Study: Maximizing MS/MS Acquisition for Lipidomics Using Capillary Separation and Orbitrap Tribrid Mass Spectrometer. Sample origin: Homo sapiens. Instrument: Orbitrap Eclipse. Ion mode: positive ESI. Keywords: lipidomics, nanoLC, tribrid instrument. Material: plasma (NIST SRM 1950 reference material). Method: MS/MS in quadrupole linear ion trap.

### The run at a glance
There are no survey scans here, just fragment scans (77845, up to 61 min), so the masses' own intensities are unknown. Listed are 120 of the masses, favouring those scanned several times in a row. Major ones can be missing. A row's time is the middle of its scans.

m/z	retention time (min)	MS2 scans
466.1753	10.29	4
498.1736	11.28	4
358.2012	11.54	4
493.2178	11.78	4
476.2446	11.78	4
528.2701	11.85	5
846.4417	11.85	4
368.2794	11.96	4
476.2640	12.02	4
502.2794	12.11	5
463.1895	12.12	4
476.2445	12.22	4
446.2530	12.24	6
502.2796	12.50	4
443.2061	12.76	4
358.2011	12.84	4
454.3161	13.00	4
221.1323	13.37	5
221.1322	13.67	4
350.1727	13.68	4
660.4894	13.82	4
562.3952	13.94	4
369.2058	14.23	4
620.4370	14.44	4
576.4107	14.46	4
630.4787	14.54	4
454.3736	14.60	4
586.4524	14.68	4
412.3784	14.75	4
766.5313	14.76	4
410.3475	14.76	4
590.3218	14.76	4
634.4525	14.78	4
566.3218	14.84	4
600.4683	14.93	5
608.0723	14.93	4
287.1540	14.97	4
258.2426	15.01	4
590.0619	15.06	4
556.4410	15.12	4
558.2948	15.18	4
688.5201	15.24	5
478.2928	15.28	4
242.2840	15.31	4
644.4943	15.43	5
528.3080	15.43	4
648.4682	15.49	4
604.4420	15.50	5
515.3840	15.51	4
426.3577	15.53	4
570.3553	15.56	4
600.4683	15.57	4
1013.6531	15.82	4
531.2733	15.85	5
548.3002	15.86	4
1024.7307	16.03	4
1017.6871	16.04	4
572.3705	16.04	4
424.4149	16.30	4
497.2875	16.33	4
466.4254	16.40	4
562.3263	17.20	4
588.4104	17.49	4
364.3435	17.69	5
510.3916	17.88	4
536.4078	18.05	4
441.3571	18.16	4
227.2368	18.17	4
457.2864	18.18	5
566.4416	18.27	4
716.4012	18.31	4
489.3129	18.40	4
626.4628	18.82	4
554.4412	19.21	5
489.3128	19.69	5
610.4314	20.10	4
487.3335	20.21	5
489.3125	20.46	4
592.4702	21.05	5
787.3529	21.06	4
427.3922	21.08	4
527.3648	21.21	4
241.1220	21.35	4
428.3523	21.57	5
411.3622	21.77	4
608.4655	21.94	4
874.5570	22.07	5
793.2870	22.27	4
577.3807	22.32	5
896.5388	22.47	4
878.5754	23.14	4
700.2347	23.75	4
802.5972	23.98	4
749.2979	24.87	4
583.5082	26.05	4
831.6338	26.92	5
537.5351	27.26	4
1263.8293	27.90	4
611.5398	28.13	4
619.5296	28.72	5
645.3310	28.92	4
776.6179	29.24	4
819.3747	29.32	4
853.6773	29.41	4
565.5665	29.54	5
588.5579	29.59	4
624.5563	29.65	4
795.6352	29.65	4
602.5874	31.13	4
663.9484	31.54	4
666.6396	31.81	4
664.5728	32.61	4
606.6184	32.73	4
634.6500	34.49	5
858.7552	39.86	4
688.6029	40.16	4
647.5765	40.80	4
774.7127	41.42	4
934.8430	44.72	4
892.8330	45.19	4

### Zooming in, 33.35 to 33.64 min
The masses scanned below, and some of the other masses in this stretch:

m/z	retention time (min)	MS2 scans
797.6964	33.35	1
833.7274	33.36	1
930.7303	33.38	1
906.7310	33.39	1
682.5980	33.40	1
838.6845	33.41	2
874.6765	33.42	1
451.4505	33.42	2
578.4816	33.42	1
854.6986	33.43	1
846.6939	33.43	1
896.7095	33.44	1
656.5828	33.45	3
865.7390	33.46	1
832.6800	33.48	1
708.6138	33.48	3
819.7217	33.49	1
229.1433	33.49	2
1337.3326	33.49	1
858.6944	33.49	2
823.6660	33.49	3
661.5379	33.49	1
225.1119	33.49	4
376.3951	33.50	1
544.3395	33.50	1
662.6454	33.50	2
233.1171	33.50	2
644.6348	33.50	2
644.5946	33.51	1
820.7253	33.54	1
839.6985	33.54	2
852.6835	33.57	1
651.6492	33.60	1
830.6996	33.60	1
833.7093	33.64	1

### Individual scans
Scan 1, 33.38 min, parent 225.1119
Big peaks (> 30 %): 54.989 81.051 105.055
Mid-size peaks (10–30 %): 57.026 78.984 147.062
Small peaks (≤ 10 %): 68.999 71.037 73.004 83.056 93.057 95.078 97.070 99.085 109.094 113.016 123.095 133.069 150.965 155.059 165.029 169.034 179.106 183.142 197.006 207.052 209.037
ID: The ion is C12H17O4+. A better scan would help confirm this.

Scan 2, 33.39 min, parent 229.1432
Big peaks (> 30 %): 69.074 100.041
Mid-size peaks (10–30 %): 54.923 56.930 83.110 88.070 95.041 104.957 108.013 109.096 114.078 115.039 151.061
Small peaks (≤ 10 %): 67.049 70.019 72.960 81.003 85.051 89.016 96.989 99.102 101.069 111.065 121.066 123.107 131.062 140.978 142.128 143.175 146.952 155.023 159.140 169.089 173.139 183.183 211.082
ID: Unassigned.

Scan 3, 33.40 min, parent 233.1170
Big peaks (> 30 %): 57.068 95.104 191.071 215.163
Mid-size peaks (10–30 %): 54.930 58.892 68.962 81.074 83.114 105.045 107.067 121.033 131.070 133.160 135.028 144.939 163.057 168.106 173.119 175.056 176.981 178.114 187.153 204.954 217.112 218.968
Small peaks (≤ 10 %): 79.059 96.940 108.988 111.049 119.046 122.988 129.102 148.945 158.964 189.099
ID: No confident match or formula.

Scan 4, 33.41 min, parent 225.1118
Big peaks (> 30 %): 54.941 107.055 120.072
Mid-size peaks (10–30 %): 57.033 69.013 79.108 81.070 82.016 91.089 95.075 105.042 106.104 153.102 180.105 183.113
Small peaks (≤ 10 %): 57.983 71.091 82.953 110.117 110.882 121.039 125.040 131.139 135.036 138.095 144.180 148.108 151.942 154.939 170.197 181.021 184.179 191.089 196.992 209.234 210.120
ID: The ion is C12H17O4+. A better scan would help confirm this. Some main peaks are unassigned, so the spectrum may be mixed.

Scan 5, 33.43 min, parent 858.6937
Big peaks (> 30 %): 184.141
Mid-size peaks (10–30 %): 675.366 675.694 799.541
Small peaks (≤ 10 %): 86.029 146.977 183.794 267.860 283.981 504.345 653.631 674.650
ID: The ion is C49H97NO8P+. A better scan would help confirm this. Some main peaks are unassigned, so the spectrum may be mixed.

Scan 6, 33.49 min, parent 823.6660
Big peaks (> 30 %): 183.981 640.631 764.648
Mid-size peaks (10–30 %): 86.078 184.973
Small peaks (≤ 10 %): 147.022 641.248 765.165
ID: Ion formula probably C46H93N2NaO6P+. A better scan would help confirm this.

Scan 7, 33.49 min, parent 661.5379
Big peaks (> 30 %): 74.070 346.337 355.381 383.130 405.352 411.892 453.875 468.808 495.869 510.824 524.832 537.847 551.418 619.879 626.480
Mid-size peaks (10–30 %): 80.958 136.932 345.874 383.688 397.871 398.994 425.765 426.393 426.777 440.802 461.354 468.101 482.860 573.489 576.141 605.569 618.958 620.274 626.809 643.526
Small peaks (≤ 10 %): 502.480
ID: The ion is C39H74NaO6+. Another ion of the same compound would help confirm this.

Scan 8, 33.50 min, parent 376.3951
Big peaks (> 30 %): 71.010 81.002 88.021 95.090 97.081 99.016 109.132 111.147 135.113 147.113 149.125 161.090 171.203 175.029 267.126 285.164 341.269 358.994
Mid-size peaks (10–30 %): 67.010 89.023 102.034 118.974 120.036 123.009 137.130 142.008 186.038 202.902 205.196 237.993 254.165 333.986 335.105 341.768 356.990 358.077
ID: Unknown.

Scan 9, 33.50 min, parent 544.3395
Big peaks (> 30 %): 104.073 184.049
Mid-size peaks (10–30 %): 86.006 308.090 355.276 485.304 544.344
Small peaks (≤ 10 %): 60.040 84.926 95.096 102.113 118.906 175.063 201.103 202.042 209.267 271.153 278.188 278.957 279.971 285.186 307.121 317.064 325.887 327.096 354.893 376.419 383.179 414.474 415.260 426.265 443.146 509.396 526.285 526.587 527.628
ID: Ion formula probably C28H51NO7P+. (p = 0.57)

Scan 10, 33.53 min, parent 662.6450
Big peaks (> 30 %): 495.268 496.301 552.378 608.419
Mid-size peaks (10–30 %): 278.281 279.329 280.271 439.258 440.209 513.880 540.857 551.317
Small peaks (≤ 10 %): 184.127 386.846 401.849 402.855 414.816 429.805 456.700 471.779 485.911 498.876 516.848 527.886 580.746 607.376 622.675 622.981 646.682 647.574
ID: The ion is C43H84NO3+. A better scan would help confirm this. Some main peaks are unassigned, so the spectrum may be mixed.

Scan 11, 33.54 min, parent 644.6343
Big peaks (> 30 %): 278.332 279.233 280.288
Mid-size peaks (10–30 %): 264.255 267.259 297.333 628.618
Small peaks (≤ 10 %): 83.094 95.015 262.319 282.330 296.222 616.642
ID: The ion is C43H82NO2+. A better scan would help confirm this. Some main peaks are unassigned, so the spectrum may be mixed.

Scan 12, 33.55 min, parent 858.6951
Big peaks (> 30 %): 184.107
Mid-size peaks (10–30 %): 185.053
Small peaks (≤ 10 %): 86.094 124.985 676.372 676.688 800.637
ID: The ion is C49H97NO8P+. A better scan would help confirm this. Some main peaks are unassigned, so the spectrum may be mixed.

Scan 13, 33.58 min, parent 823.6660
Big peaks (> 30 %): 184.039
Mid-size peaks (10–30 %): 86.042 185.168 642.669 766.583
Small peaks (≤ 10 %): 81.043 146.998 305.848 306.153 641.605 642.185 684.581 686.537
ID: Ion formula probably C46H93N2NaO6P+. A better scan would help confirm this.

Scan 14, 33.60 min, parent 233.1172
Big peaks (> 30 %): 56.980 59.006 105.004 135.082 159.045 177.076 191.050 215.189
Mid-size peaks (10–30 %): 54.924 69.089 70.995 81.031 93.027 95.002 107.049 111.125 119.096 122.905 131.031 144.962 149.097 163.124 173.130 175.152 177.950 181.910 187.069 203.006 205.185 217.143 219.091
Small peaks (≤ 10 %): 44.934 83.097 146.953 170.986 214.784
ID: Unassigned.

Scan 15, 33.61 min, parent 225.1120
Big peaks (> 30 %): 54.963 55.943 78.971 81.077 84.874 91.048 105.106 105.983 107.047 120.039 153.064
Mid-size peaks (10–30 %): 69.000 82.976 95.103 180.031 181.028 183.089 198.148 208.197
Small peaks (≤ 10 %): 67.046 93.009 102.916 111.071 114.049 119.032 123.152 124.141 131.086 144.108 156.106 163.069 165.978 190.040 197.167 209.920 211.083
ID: The ion is C12H17O4+. A better scan would help confirm this. Some main peaks are unassigned, so the spectrum may be mixed.

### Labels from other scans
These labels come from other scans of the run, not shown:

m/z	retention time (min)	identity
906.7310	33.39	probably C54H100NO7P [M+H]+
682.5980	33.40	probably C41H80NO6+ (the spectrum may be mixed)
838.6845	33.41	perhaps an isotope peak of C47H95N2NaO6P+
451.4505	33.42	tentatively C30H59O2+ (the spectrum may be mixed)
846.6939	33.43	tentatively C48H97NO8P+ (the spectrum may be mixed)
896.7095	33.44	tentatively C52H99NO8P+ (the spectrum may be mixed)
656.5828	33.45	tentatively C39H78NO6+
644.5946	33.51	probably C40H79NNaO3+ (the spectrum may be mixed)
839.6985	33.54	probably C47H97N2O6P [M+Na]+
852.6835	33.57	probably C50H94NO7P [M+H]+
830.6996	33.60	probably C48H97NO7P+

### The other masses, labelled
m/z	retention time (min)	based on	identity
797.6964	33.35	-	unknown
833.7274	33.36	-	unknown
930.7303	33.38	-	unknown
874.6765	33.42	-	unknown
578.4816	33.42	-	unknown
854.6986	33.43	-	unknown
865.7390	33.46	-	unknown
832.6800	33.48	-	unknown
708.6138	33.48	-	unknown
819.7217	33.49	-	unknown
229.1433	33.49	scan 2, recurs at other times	unknown (perhaps background, or a peak's tail)
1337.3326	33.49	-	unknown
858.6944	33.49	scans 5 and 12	probably C49H97NO8P+ (the spectrum may be mixed)
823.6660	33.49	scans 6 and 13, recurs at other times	tentatively C46H93N2NaO6P+ (perhaps background, or a peak's tail)
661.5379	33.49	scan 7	probably C39H74NaO6+
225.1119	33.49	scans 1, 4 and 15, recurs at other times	probably C12H17O4+ (perhaps background, or a peak's tail)
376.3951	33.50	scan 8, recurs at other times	unknown (perhaps background, or a peak's tail)
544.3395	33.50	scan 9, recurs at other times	tentatively C28H51NO7P+ (perhaps background, or a peak's tail)
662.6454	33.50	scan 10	probably C43H84NO3+ (the spectrum may be mixed)
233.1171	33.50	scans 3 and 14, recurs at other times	unknown (perhaps background, or a peak's tail)
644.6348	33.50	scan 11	probably C43H82NO2+ (the spectrum may be mixed)
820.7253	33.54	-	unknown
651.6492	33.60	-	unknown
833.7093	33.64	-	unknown